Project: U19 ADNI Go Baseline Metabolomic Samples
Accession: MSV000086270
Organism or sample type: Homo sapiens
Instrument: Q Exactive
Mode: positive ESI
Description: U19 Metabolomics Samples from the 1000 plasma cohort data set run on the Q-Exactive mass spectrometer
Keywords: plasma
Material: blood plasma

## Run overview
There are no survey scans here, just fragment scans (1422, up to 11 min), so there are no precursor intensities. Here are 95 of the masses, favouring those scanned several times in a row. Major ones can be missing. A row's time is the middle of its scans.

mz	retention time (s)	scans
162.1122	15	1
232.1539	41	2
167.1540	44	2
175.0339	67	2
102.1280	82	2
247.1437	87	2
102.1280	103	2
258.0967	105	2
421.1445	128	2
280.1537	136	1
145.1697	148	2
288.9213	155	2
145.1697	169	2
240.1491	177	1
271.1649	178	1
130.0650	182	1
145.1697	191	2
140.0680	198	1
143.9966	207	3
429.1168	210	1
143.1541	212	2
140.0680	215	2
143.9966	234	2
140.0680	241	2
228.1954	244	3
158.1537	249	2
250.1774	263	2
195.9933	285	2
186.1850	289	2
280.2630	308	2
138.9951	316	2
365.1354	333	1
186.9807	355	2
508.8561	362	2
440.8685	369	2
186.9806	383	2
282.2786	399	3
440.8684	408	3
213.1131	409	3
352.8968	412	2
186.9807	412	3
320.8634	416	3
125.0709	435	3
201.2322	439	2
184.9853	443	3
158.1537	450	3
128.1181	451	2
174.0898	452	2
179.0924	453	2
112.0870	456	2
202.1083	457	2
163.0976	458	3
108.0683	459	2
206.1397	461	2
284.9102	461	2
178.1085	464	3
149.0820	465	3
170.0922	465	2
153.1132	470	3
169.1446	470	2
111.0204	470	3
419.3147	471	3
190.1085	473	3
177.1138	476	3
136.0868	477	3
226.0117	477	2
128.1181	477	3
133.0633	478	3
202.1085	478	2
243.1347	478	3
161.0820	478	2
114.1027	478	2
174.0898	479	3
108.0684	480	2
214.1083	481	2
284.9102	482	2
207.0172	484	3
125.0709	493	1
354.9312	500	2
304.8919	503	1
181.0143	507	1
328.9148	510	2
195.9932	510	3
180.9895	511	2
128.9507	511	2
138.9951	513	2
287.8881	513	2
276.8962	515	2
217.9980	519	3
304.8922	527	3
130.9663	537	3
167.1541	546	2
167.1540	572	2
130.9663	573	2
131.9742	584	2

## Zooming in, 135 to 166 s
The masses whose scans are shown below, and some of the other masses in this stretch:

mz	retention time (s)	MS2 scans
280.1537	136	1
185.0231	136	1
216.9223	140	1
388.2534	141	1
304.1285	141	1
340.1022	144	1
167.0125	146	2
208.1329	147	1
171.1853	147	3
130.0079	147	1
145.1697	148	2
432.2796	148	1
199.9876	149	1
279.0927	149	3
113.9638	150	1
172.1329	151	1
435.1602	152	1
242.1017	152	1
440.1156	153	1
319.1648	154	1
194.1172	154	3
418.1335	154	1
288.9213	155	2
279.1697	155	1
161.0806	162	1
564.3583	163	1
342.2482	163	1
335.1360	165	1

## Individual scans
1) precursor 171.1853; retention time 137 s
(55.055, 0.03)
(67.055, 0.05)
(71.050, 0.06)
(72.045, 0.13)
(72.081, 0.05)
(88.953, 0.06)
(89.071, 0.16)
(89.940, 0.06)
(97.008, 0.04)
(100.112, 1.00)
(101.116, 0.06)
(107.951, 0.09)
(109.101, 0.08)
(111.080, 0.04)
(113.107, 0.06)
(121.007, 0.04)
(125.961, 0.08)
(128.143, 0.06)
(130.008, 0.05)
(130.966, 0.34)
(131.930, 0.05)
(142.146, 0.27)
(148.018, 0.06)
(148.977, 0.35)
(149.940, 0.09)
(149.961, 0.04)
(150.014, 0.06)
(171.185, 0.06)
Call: C10H23N2+; most likely C10H22N2 as [M+H]+. No structure assigned. This scan alone may not settle the call. Confidence 0.80.
Annotated peaks:
- m/z 171.185 C10H23N2+ (precursor)
- m/z 128.143 C8H18N+ (C2H5N lost)
- m/z 113.107 C6H13N2+ (C4H10 lost)
- m/z 100.112 C6H14N+ (C4H9N lost)
- m/z 72.081 C4H10N+ (C6H13N lost)
- m/z 67.055 C5H7+

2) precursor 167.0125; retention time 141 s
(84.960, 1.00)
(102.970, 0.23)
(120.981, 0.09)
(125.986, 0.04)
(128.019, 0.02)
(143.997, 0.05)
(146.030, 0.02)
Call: Likely inorganic or metal-containing ion. Confidence 0.80.

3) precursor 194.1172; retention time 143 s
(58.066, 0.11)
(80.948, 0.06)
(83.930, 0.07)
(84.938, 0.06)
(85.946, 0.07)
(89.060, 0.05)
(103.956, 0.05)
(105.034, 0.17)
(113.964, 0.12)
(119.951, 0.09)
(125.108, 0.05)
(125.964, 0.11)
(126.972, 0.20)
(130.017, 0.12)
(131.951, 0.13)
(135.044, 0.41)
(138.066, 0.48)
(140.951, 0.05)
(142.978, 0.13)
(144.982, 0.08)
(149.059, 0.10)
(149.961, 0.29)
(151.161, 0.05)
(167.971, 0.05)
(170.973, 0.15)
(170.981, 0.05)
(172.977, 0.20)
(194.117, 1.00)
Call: Composition C11H16NO2+; not identified further. This scan alone may not settle the call.

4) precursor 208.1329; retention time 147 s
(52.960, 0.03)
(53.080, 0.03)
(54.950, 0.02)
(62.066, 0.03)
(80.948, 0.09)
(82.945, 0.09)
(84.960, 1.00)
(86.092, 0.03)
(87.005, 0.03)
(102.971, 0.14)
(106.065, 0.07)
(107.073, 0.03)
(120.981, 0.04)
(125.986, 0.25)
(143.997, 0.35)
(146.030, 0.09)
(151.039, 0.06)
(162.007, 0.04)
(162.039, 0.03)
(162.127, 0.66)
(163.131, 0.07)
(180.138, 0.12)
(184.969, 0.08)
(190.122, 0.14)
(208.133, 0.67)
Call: Tentative composition C12H18NO2+. The call may need more than this one scan. Much of the strong signal is not assigned to this ion.

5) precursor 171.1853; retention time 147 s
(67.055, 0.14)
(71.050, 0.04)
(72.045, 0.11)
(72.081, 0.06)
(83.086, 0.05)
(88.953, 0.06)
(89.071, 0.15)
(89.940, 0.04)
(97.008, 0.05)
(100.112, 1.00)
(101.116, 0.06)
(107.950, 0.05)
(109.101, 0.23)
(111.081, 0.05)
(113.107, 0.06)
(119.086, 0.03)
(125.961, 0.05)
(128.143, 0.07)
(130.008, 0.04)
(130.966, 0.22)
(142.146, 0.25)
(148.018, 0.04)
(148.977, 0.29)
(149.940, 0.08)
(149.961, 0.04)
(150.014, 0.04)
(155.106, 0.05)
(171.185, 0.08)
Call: C10H23N2+; most likely C10H22N2 as [M+H]+. No structure assigned. Confidence 0.85.
Annotated peaks:
- m/z 171.185 C10H23N2+ (precursor)
- m/z 128.143 C8H18N+ (C2H5N lost)
- m/z 113.107 C6H13N2+ (C4H10 lost)
- m/z 100.112 C6H14N+ (C4H9N lost)
- m/z 83.086 C6H11+ (C4H12N2 lost)
- m/z 72.081 C4H10N+ (C6H13N lost)
- m/z 67.055 C5H7+

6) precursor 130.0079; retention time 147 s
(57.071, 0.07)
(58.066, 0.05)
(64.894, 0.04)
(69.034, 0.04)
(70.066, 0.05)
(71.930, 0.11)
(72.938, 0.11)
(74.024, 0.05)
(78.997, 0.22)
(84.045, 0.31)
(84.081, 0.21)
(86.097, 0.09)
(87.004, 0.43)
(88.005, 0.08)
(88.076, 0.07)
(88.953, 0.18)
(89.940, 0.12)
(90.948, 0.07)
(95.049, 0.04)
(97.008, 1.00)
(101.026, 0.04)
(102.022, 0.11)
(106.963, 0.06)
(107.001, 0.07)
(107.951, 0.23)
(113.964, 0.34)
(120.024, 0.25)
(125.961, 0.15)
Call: Formula: undetermined. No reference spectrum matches.

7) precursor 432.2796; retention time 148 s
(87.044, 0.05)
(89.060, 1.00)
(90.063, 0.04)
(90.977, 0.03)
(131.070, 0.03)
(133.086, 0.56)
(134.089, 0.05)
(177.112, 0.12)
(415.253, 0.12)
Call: Likely Nonaethylene glycol, OCCOCCOCCOCCOCCOCCOCCOCCOCCO (C18H38O10, [M+NH4]+). Confidence 0.86.
Possible structures for C18H38O10 [M+NH4]+ (probability):
- Nonaethylene glycol, OCCOCCOCCOCCOCCOCCOCCOCCOCCO (0.86)
- none of these (0.14)
Annotated peaks:
- m/z 415.253 C18H39O10+ (NH3 lost)
- m/z 177.112 C8H17O4+
- m/z 133.086 C6H13O3+
- m/z 89.060 C4H9O2+
- m/z 87.044 C4H7O2+

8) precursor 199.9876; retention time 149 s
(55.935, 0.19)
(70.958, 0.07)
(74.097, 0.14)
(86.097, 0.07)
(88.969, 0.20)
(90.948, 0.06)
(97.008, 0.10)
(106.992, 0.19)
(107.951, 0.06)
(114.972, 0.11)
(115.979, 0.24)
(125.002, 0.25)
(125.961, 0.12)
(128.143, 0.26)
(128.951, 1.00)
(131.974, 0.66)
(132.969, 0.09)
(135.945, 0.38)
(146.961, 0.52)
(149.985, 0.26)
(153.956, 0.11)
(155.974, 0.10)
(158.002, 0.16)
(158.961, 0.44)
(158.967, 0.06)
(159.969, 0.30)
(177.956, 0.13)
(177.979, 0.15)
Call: Likely inorganic or metal-containing ion. Confidence 0.80.

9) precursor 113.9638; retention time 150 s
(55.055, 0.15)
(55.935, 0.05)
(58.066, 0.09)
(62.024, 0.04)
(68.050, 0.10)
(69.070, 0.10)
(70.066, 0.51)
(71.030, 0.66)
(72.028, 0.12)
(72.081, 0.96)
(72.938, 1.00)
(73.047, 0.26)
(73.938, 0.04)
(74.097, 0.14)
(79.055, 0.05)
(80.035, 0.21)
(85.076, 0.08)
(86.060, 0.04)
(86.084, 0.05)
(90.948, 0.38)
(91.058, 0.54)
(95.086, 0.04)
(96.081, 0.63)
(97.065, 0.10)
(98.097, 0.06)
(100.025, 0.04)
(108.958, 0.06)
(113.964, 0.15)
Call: Reads as iron adduct ion (FeC2H4NO+). This scan alone may not settle the call. Confidence 0.95.

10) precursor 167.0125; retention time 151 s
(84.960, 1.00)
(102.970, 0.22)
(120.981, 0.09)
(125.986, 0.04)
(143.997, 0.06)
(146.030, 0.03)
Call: Likely inorganic or metal-containing ion. Confidence 0.80.

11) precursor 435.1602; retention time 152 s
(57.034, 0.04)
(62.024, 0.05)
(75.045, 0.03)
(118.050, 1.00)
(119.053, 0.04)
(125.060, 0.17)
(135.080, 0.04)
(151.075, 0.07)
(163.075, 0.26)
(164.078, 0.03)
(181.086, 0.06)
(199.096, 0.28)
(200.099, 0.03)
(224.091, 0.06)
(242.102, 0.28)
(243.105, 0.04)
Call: C17H27N2O11+; most likely C17H23NO11 as [M+NH4]+. No structure assigned. Confidence 0.97.
Possible structures for C17H23NO11 [M+NH4]+ (probability):
- COc1ccccc1OCC(COC(N)=O)OC1OC(C(=O)O)C(O)C(O)C1O (0.44)
- none of these (0.56)
Annotated peaks:
- m/z 242.102 C11H16NO5+ (C6H11NO6 lost)
- m/z 224.091 C11H14NO4+
- m/z 199.096 C10H15O4+
- m/z 181.086 C10H13O3+
- m/z 163.075 C10H11O2+
- m/z 151.075 C9H11O2+
- m/z 125.060 C7H9O2+
- m/z 118.050 C4H8NO3+
- m/z 62.024 CH4NO2+
- m/z 57.034 C3H5O+

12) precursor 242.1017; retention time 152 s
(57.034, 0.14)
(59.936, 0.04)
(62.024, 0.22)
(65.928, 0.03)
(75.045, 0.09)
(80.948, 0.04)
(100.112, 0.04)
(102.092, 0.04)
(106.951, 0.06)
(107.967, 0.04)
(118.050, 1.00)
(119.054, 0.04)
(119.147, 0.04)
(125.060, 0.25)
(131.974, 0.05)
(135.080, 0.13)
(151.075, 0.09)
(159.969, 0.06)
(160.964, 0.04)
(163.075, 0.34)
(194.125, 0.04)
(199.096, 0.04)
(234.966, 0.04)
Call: [M+H]+ of C11H15NO5; best candidate, uncertain: methocarbamol, COc1ccccc1OCC(O)COC(N)=O. Confidence 0.56. Likely class: Phenol ethers.
Possible structures for C11H15NO5 [M+H]+ (probability):
- methocarbamol, COc1ccccc1OCC(O)COC(N)=O (0.56)
- [3-hydroxy-3-(2-methoxyphenoxy)propyl] carbamate, COc1ccccc1OC(O)CCOC(N)=O (0.07)
- [1-hydroxy-3-(2-methoxyphenoxy)propan-2-yl] carbamate, COc1ccccc1OCC(CO)OC(N)=O (0.06)
- [2-hydroxy-1-(2-methoxyphenoxy)propyl] carbamate, COc1ccccc1OC(OC(N)=O)C(C)O (0.05)
- none of these (0.26)
Annotated peaks:
- m/z 163.075 C10H11O2+ (CH5NO3 lost)
- m/z 151.075 C9H11O2+ (C2H5NO3 lost)
- m/z 135.080 C9H11O+ (C2H5NO4 lost)
- m/z 125.060 C7H9O2+ (C4H7NO3 lost)
- m/z 118.050 C4H8NO3+ (C7H8O2 lost)
- m/z 75.045 C3H7O2+ (C8H9NO3 lost)
- m/z 62.024 CH4NO2+ (C10H12O3 lost)
- m/z 57.034 C3H5O+ (C8H11NO4 lost)

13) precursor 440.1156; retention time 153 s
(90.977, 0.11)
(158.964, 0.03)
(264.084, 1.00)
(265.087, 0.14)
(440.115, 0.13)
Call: Comes out with scan 11, and the two masses fit one molecule, C17H23NO11, as [M+NH4]+ there and [M+Na]+ here. Tentatively COc1ccccc1OCC(COC(N)=O)OC1OC(C(=O)O)C(O)C(O)C1O or a related isomer (C17H23NO11, [M+Na]+). Another ion of the same compound would help confirm this. Confidence 0.62.
Annotated peaks:
- m/z 440.115 C17H23NNaO11+ (precursor)
- m/z 264.084 C11H15NNaO5+ (C6H8O6 lost)

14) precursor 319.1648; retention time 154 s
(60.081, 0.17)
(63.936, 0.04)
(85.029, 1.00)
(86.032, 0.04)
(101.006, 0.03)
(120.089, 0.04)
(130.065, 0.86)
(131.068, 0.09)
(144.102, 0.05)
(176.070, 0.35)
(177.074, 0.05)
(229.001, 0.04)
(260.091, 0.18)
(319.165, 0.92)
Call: [M+H]+ of C17H22N2O4; best candidate, uncertain: C[N+](C)(C)CC(CC(=O)[O-])OC(=O)Cc1c[nH]c2ccccc12. Confidence 0.62. Likely class: Indoles and derivatives.
Possible structures for C17H22N2O4 [M+H]+ (probability):
- C[N+](C)(C)CC(CC(=O)[O-])OC(=O)Cc1c[nH]c2ccccc12 (0.62)
- none of these (0.38)
Annotated peaks:
- m/z 319.165 C17H23N2O4+ (precursor)
- m/z 260.091 C14H14NO4+ (C3H9N lost)
- m/z 176.070 C10H10NO2+ (C7H13NO2 lost)
- m/z 144.102 C7H14NO2+ (C10H9NO2 lost)
- m/z 130.065 C9H8N+ (C8H15NO4 lost)
- m/z 85.029 C4H5O2+
- m/z 60.081 C3H10N+

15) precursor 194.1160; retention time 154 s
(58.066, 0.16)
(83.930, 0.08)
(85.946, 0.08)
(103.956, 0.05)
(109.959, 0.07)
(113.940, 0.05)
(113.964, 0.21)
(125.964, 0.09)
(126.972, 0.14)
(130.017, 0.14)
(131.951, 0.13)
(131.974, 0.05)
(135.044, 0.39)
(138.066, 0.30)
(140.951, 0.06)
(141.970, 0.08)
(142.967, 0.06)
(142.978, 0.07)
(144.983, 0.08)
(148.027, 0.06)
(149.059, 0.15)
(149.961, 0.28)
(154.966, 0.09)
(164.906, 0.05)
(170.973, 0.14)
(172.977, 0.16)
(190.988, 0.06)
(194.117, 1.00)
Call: Precursor loses C2H7N to 149.059. Fragments with one fitting formula: 138.066 C6H8N3O+. Formula: undetermined. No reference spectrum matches.

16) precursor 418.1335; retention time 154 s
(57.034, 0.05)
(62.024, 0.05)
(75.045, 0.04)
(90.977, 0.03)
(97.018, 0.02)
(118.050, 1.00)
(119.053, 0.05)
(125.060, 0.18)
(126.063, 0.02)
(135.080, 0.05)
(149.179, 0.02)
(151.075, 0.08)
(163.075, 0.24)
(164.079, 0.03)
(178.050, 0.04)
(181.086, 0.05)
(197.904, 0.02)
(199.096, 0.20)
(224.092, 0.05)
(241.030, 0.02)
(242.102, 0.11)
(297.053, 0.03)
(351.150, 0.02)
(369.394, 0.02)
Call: Comes out with scan 13, and together they fit one molecule, C17H23NO11, as [M+Na]+ there and [M+H]+ here. Tentatively COc1ccccc1OCC(COC(N)=O)OC1OC(C(=O)O)C(O)C(O)C1O or a related isomer (C17H23NO11, [M+H]+). Confidence 0.67.
Annotated peaks:
- m/z 242.102 C11H16NO5+ (C6H8O6 lost)
- m/z 224.092 C11H14NO4+ (C6H10O7 lost)
- m/z 199.096 C10H15O4+
- m/z 181.086 C10H13O3+
- m/z 163.075 C10H11O2+
- m/z 151.075 C9H11O2+
- m/z 135.080 C9H11O+
- m/z 125.060 C7H9O2+
- m/z 118.050 C4H8NO3+
- m/z 62.024 CH4NO2+
- m/z 57.034 C3H5O+

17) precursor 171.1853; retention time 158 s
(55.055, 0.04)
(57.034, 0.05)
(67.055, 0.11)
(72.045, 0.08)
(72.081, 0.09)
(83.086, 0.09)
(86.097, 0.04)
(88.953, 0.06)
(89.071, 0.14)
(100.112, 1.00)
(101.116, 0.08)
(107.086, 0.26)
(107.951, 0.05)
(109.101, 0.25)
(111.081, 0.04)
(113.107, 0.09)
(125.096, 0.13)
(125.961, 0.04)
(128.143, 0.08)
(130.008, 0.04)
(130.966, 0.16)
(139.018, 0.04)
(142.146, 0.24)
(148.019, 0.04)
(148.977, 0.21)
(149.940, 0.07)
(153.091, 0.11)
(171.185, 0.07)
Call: C10H23N2+; most likely C10H22N2 as [M+H]+. No structure assigned. Confidence 0.85.
Annotated peaks:
- m/z 171.185 C10H23N2+ (precursor)
- m/z 128.143 C8H18N+ (C2H5N lost)
- m/z 113.107 C6H13N2+ (C4H10 lost)
- m/z 100.112 C6H14N+ (C4H9N lost)
- m/z 83.086 C6H11+ (C4H12N2 lost)
- m/z 72.081 C4H10N+ (C6H13N lost)
- m/z 67.055 C5H7+
- m/z 55.055 C4H7+ (C6H16N2 lost)

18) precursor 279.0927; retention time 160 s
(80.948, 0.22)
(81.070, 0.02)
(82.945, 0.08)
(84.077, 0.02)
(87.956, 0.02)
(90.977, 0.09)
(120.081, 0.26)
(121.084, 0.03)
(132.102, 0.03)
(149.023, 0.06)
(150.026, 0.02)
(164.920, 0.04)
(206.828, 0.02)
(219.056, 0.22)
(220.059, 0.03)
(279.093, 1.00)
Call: Fragments with one fitting formula: 120.081 C8H10N+. Often a marker: 120.081 (phenylalanine immonium); isomers are possible. Formula: undetermined. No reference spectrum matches.

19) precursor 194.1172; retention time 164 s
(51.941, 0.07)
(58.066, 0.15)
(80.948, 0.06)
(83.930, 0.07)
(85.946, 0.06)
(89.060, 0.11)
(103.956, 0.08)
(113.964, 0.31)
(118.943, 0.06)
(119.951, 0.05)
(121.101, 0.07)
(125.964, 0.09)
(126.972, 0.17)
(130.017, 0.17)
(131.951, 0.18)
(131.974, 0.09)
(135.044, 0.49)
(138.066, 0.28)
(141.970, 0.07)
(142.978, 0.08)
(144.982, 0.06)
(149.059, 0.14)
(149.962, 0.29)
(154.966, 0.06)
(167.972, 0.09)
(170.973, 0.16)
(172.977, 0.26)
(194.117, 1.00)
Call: Composition C11H16NO2+; not identified further. This scan alone may not settle the call.

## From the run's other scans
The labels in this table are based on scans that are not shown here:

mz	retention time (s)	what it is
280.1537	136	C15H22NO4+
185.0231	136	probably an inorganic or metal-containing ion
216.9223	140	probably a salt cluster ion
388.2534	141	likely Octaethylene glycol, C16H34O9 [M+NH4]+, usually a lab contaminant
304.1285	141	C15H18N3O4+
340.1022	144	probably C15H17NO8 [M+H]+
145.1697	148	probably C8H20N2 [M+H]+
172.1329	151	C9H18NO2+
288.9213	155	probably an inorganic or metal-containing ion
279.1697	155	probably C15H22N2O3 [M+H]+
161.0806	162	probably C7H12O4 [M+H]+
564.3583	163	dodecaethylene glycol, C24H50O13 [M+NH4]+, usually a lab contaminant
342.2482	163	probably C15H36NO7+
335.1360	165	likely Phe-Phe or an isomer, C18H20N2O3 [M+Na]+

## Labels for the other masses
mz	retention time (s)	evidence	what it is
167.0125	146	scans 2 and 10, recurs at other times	probably an inorganic or metal-containing ion (perhaps background, or a peak's tail)
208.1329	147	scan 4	tentatively C12H18NO2+ (the spectrum may be mixed)
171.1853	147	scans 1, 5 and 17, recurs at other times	probably C10H22N2 [M+H]+ (perhaps background, or a peak's tail)
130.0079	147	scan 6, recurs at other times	unknown (perhaps background, or a peak's tail)
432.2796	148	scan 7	likely Nonaethylene glycol, C18H38O10 [M+NH4]+, usually a lab contaminant
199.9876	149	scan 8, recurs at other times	probably an inorganic or metal-containing ion (perhaps background, or a peak's tail)
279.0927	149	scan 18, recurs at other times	unknown (perhaps background, or a peak's tail)
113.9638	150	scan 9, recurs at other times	probably an iron adduct ion (perhaps background, or a peak's tail)
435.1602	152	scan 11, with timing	probably [M+NH4]+ of the molecule that gives 418.1335 (C17H23NO11)
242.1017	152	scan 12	tentatively methocarbamol, C11H15NO5 [M+H]+
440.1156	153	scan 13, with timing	probably [M+Na]+ of the molecule that gives 418.1335 (C17H23NO11)
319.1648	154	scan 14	tentatively C[N+](C)(C)CC(CC(=O)[O-])OC(=O)Cc1c[nH]c2ccccc12, C17H22N2O4 [M+H]+
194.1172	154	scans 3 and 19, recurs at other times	probably C11H16NO2+ (perhaps background, or a peak's tail)
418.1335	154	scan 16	tentatively COc1ccccc1OCC(COC(N)=O)OC1OC(C(=O)O)C(O)C(O)C1O or an isomer, C17H23NO11 [M+H]+

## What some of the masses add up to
- At 154 s, 3 masses probably come from one molecule, tentatively COc1ccccc1OCC(COC(N)=O)OC1OC(C(=O)O)C(O)C(O)C1O or an isomer (C17H23NO11): 418.1335 [M+H]+, 440.1156 [M+Na]+ and 435.1602 [M+NH4]+.